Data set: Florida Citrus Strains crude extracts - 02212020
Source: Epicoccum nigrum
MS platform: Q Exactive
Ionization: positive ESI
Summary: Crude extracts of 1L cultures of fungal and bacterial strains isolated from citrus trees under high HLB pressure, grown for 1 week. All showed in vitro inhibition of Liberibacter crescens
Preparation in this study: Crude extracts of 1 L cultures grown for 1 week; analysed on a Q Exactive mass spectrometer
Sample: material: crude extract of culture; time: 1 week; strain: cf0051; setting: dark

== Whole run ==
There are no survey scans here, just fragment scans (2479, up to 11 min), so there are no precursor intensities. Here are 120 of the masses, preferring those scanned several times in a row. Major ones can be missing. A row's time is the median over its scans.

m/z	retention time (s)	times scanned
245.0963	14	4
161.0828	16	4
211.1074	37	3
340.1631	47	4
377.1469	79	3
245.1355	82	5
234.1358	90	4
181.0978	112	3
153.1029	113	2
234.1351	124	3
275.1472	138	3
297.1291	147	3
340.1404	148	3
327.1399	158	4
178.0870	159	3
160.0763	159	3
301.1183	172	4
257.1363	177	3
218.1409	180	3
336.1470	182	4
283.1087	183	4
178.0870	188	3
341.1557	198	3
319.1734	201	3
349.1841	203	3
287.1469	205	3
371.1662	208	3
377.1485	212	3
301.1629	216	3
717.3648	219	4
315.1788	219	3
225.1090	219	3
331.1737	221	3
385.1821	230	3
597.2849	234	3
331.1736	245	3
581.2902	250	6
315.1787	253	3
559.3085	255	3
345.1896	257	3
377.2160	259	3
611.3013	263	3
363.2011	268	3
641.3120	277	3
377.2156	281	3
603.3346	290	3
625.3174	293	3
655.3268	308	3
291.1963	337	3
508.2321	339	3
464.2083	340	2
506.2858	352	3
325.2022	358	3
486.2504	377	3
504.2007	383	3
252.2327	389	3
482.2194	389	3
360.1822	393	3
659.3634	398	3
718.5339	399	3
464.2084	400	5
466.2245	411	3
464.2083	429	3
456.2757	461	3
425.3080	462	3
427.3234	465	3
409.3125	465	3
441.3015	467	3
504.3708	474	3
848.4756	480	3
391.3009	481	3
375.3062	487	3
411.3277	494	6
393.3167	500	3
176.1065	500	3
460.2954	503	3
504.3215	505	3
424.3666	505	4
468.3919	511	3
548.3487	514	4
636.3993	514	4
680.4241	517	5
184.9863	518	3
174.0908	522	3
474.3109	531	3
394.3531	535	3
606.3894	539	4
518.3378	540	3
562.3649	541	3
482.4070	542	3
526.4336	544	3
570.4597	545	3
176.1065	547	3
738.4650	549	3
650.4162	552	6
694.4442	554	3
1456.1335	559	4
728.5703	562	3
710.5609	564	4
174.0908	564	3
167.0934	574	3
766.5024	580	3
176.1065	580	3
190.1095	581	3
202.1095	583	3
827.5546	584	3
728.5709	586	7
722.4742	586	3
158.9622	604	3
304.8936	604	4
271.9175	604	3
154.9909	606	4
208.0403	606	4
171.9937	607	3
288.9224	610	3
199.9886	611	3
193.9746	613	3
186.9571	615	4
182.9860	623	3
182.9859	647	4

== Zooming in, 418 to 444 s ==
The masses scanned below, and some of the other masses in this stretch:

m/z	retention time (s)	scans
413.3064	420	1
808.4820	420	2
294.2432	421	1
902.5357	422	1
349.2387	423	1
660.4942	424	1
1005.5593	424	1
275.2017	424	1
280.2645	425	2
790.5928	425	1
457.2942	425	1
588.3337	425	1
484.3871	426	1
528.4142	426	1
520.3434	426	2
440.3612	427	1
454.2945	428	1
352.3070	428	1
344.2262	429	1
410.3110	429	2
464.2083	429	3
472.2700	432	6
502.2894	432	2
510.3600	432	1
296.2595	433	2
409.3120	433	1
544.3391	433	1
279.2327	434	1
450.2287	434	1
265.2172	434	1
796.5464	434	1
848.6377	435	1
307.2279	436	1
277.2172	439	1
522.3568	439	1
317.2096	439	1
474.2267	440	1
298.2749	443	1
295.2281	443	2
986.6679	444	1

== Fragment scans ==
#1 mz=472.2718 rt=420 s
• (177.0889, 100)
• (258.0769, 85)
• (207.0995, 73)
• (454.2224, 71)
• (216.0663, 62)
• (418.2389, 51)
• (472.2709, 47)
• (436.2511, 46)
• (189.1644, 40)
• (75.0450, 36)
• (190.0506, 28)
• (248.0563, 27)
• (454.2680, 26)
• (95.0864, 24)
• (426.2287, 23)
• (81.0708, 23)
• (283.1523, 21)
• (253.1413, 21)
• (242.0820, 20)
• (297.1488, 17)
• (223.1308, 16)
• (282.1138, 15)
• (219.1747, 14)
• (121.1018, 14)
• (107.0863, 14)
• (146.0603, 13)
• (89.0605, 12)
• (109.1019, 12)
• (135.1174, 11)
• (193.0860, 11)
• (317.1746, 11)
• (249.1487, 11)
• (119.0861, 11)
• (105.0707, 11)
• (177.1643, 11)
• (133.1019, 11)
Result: Precursor loses 2 H2O to 436.2511. Fragments: 258.0769 C14H12NO4+, 216.0663 C12H10NO3+. C27H38NO6+; most likely C27H37NO6 as [M+H]+. No structure assigned. Confidence 0.85.

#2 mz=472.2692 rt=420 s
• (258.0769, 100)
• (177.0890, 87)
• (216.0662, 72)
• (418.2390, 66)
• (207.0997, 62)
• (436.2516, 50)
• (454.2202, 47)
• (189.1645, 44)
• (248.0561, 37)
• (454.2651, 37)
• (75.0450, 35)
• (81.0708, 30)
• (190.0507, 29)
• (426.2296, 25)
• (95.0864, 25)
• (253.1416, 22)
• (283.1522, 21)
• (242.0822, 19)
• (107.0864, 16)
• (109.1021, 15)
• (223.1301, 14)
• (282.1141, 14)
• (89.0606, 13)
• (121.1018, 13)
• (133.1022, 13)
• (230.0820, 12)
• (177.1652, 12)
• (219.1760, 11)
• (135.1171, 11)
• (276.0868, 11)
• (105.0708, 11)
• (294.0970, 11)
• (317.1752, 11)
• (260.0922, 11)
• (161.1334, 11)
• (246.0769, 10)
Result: Precursor loses 3 H2O to 418.2390. Fragments: 258.0769 C14H12NO4+, 216.0662 C12H10NO3+. C27H38NO6+; most likely C27H37NO6 as [M+H]+. No structure assigned. Confidence 0.85.

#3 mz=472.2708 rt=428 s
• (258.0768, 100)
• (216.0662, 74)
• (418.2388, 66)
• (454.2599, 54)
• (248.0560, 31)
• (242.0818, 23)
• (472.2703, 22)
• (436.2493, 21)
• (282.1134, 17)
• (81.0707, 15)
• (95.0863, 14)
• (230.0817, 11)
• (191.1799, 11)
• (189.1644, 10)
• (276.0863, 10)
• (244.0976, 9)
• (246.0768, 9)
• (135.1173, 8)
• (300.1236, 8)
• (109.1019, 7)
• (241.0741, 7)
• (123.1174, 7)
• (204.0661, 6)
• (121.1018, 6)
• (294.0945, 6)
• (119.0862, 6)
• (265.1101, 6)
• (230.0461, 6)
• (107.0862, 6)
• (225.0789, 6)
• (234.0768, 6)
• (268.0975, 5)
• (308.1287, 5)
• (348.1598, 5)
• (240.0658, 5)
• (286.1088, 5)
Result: Assigned ions: 418.2388 C27H32NO3+, 258.0768 C14H12NO4+, 216.0662 C12H10NO3+. Ion formula C27H38NO6+; adduct and structure open. Confidence 1.00.

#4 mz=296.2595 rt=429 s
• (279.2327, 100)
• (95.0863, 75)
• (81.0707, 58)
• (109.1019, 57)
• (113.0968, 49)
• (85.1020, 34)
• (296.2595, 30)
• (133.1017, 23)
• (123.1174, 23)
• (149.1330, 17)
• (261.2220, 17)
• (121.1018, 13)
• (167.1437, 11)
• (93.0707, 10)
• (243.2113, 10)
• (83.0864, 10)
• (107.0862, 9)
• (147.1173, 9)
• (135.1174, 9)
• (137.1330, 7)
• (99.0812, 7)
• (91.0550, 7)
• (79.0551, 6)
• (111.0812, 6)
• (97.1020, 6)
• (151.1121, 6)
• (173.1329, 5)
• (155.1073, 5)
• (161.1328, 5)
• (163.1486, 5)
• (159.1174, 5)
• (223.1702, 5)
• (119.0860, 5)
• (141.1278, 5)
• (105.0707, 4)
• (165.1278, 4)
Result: Ion formula C18H34NO2+; adduct and structure open. Confidence 1.00.

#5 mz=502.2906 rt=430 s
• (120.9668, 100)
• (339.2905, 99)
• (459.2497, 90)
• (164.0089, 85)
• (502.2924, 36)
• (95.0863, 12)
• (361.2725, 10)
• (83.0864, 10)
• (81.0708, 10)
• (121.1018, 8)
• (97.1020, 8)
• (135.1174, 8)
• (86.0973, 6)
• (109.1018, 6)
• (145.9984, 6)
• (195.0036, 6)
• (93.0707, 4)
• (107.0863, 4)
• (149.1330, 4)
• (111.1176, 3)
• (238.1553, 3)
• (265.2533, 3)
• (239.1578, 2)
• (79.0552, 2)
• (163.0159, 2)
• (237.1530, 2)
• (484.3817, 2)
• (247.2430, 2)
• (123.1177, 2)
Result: Precursor loses C2H8NO4P to 361.2725. Ion formula C23H46NNaO7P+; adduct and structure open. Confidence 1.00. Class: Glycerophospholipids.

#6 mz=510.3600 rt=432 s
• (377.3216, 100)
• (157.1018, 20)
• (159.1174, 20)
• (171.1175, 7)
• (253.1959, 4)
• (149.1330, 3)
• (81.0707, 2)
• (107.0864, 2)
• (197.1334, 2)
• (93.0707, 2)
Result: Tentative composition C32H48NO4+. Confidence 0.88.

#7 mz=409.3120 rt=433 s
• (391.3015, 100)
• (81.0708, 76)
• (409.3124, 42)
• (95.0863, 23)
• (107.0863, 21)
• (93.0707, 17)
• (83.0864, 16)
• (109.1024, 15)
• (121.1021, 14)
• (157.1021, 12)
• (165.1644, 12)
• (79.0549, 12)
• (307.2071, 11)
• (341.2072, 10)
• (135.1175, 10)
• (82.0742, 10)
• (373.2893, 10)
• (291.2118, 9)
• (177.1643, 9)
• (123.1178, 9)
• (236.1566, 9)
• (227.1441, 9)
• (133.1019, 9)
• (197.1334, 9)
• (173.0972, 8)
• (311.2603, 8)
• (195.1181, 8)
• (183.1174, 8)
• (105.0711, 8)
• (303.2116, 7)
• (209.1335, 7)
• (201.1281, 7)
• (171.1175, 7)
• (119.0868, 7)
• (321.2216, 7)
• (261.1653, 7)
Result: Assigned product ions: 391.3015 C28H39O+, 107.0863 C8H11+, 95.0863 C7H11+, 81.0708 C6H9+. Ion formula C28H41O2+; adduct and structure open. Confidence 0.95.

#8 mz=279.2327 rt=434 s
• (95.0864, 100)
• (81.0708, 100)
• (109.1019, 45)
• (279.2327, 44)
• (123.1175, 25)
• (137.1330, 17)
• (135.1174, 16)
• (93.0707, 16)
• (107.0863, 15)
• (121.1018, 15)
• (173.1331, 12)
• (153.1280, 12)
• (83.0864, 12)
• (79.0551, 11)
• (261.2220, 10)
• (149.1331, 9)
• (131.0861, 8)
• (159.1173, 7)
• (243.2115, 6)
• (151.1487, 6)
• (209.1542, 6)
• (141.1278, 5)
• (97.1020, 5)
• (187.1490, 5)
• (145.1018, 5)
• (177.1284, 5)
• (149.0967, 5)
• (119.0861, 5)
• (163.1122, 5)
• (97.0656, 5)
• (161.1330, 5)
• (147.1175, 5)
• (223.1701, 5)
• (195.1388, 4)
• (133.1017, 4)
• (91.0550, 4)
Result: Lipid FA 18:3 (C18H30O2, [M+H]+), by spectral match.

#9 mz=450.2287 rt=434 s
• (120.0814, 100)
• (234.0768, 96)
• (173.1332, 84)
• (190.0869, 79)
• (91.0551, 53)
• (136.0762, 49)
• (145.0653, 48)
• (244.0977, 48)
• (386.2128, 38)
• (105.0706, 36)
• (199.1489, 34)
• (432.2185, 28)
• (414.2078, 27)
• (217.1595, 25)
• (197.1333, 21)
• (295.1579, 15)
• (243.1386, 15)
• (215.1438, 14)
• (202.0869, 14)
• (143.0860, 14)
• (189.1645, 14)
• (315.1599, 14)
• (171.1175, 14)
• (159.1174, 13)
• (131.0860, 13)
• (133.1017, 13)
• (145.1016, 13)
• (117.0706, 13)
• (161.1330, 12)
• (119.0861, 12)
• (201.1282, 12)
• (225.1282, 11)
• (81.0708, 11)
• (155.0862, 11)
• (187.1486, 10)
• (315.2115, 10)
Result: Fragments: 234.0768 C12H12NO4+, 190.0869 C11H12NO2+, 173.1332 C13H17+, 136.0762 C8H10NO+, 120.0814 C8H10N+, 91.0551 C7H7+. Tentative composition C27H32NO5+. Confidence 0.84.

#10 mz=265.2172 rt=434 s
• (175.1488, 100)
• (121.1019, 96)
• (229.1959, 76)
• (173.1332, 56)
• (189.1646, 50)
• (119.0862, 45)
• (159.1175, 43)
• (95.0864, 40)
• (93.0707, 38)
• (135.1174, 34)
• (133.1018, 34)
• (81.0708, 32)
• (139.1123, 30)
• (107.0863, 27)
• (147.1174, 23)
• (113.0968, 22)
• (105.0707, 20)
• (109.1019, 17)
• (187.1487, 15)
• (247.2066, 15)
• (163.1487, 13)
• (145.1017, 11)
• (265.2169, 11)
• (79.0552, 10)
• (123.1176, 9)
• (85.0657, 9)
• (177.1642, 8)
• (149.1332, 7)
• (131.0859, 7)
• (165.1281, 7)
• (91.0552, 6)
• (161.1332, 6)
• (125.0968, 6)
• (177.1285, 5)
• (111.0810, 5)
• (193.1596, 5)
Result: Ion formula C17H29O2+; adduct and structure open. Confidence 0.99.

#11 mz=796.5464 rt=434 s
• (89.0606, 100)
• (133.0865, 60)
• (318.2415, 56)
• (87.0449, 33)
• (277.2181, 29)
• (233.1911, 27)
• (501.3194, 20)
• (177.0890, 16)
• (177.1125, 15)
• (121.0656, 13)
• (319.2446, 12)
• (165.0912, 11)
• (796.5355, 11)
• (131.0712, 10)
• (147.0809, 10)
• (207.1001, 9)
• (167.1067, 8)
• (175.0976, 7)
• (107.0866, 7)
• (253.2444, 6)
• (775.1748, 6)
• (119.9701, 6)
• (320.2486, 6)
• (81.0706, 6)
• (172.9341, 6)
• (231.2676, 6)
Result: Peaks explained: 277.2181 C18H29O2+, 133.0865 C6H13O3+, 89.0606 C4H9O2+, 87.0449 C4H7O2+. [M+NH4]+ of C40H74O14; a weak lead is Triton X-100.13, CC(C)(C)CC(C)(C)c1ccc(OCCOCCOCCOCCOCCOCCOCCOCCOCCOCCOCCOCCOCCO)cc1 or something close to it. Confidence 0.51.
Possible structures for C40H74O14 [M+NH4]+ (probability): Triton X-100.13, CC(C)(C)CC(C)(C)c1ccc(OCCOCCOCCOCCOCCOCCOCCOCCOCCOCCOCCOCCOCCO)cc1: 0.33; CCCCCCCCc1ccc(OCCOCCOCCOCCOCCOCCOCCOCCOCCOCCOCCOCCOCCO)cc1: 0.17; none of these: 0.50

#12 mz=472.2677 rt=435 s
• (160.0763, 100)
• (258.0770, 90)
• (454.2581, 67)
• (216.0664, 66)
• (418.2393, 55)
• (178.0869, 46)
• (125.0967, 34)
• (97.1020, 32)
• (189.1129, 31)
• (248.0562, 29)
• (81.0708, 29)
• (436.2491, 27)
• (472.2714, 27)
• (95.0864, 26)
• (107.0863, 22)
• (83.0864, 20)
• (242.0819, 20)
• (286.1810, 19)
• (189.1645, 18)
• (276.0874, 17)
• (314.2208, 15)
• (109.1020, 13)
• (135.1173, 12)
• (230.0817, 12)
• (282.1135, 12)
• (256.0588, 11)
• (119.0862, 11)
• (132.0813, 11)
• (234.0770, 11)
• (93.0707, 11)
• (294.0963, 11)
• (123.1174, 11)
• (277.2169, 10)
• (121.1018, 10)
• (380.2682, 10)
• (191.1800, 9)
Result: Precursor loses H2O to 454.2581. Low-mass fragments fit 125.0967 C8H13O+, 107.0863 C8H11+, 97.1020 C7H13+, 95.0864 C7H11+, 81.0708 C6H9+. Ranked ion formulas (unconfirmed): C20H43NO9P+ 0.58; C25H39NNaO6+ 0.12. Top candidate: [M+H]+ of C20H42NO9P. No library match.

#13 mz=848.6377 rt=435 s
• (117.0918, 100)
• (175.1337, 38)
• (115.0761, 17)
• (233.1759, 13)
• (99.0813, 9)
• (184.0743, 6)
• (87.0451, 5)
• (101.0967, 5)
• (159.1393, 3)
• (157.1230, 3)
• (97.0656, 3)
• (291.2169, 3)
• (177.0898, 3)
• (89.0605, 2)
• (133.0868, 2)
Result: Likely CC(O)COC(C)COC(C)COC(C)COC(C)COC(C)COC(C)COC(C)COC(C)COC(C)COC(C)COC(C)COC(C)COC(C)CO (C42H86O15, [M+NH4]+). Confidence 0.78. Class: Organooxygen compounds.
Possible structures for C42H86O15 [M+NH4]+ (probability): CC(O)COC(C)COC(C)COC(C)COC(C)COC(C)COC(C)COC(C)COC(C)COC(C)COC(C)COC(C)COC(C)COC(C)CO: 0.78; none of these: 0.22

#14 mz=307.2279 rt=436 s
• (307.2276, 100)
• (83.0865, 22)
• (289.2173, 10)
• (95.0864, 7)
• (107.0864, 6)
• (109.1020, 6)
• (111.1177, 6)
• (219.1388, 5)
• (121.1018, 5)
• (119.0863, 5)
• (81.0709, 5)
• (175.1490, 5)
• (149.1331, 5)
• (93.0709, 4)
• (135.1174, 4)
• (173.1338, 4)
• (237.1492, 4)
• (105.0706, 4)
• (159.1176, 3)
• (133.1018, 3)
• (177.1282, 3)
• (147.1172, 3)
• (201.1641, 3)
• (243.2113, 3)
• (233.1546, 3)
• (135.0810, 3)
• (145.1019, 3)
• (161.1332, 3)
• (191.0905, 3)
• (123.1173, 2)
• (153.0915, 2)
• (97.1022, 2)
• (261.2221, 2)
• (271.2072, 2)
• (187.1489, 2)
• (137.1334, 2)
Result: Ion formula C19H31O3+; adduct and structure open. Confidence 1.00.

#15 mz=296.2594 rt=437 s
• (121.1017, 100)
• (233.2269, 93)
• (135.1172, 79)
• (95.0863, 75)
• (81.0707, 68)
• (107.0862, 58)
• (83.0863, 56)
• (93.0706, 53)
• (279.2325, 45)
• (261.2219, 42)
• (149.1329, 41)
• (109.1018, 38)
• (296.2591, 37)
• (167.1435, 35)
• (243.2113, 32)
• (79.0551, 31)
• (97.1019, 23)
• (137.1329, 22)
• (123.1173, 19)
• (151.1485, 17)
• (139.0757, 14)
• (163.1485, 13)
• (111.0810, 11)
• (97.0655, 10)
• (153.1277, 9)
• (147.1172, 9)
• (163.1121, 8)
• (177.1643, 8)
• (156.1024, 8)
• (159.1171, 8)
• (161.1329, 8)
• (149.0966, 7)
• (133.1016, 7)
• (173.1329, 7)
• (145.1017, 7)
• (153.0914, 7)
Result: Comes out with scan 8, and the two masses fit one molecule, C18H30O2, as [M+H]+ there and [M+NH4]+ here. That would make the ion C18H34NO2+.

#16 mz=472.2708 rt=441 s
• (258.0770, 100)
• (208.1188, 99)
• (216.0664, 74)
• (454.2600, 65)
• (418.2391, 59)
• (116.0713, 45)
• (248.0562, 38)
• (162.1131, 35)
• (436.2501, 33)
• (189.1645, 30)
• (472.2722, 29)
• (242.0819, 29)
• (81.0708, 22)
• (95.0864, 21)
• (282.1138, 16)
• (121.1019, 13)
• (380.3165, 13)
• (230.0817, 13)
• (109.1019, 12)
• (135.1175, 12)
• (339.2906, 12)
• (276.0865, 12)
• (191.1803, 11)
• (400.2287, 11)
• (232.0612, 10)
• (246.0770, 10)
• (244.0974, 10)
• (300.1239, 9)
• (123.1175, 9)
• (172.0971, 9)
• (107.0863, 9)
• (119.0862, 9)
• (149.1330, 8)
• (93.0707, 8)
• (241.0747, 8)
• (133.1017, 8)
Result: Ion formula C27H38NO6+; adduct and structure open. Confidence 1.00.

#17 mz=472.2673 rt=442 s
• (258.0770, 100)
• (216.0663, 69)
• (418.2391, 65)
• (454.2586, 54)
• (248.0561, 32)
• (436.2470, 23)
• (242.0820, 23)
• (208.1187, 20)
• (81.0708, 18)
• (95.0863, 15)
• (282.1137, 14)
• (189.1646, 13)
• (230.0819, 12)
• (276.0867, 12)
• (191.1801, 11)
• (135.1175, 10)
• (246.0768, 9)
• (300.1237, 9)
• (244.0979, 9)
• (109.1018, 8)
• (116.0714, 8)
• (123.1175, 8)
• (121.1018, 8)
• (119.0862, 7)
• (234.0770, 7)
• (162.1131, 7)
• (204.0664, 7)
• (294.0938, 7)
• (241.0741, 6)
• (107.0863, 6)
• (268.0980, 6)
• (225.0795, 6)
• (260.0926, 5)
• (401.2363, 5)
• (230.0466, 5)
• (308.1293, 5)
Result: Precursor loses H2O to 454.2586, 2 H2O to 436.2470. Low-mass fragments fit 135.1175 C10H15+, 116.0714 C5H10NO2+, 109.1018 C8H13+, 95.0863 C7H11+, 81.0708 C6H9+. Ranked ion formulas (unconfirmed): C25H39NNaO6+ 0.26. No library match.

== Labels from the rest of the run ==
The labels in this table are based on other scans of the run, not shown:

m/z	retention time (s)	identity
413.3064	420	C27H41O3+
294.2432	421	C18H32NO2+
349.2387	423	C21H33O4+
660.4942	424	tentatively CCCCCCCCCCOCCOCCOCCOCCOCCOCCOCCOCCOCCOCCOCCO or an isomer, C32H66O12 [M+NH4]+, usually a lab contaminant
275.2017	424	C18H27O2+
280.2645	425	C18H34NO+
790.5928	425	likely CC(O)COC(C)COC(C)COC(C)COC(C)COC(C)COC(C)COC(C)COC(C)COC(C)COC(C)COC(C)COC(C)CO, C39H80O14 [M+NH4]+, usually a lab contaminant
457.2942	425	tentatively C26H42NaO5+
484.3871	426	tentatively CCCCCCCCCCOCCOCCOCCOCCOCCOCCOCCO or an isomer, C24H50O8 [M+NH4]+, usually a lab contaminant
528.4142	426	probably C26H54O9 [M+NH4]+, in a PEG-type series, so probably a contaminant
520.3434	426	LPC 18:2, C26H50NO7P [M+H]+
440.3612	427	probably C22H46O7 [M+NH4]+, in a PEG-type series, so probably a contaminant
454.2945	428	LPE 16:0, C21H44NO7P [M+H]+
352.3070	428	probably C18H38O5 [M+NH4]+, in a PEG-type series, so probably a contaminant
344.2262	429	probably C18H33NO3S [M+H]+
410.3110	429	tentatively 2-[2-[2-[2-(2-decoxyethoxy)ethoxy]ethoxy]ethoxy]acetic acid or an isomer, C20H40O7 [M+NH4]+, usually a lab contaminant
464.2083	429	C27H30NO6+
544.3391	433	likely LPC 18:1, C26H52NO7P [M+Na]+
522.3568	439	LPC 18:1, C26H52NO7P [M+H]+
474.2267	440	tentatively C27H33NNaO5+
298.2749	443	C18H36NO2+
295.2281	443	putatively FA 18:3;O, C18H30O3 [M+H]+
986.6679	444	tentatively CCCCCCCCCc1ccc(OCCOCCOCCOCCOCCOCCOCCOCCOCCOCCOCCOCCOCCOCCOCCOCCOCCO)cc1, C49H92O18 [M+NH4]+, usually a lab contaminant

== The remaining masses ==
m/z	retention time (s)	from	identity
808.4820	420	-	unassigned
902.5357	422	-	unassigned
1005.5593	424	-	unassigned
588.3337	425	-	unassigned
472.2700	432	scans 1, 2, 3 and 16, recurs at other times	probably C27H37NO6 [M+H]+ (perhaps background, or a peak's tail)
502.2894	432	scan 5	C23H46NNaO7P+
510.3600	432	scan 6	tentatively C32H48NO4+
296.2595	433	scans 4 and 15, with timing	probably [M+NH4]+ of the molecule that gives 279.2327 (putatively FA 18:3)
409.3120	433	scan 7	C28H41O2+
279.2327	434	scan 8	putatively FA 18:3, C18H30O2 [M+H]+
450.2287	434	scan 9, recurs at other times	tentatively C27H32NO5+ (perhaps background, or a peak's tail)
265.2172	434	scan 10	C17H29O2+
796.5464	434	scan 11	tentatively Triton X-100.13 or an isomer, C40H74O14 [M+NH4]+, usually a lab contaminant
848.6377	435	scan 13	likely CC(O)COC(C)COC(C)COC(C)COC(C)COC(C)COC(C)COC(C)COC(C)COC(C)COC(C)COC(C)COC(C)COC(C)CO, C42H86O15 [M+NH4]+, usually a lab contaminant
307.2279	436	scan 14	C19H31O3+
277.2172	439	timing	probably [M+H-H2O]+ of the molecule that gives 295.2281 (putatively FA 18:3;O)
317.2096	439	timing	probably [M+Na]+ of the molecule that gives 295.2281 (putatively FA 18:3;O)

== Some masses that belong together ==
- At 434 s, 2 masses probably come from one molecule, putatively FA 18:3 (C18H30O2): 279.2327 [M+H]+ and 296.2595 [M+NH4]+.
- At 443 s, 3 masses probably come from one molecule, putatively FA 18:3;O (C18H30O3): 295.2281 [M+H]+, 317.2096 [M+Na]+ and 277.2172 [M+H-H2O]+.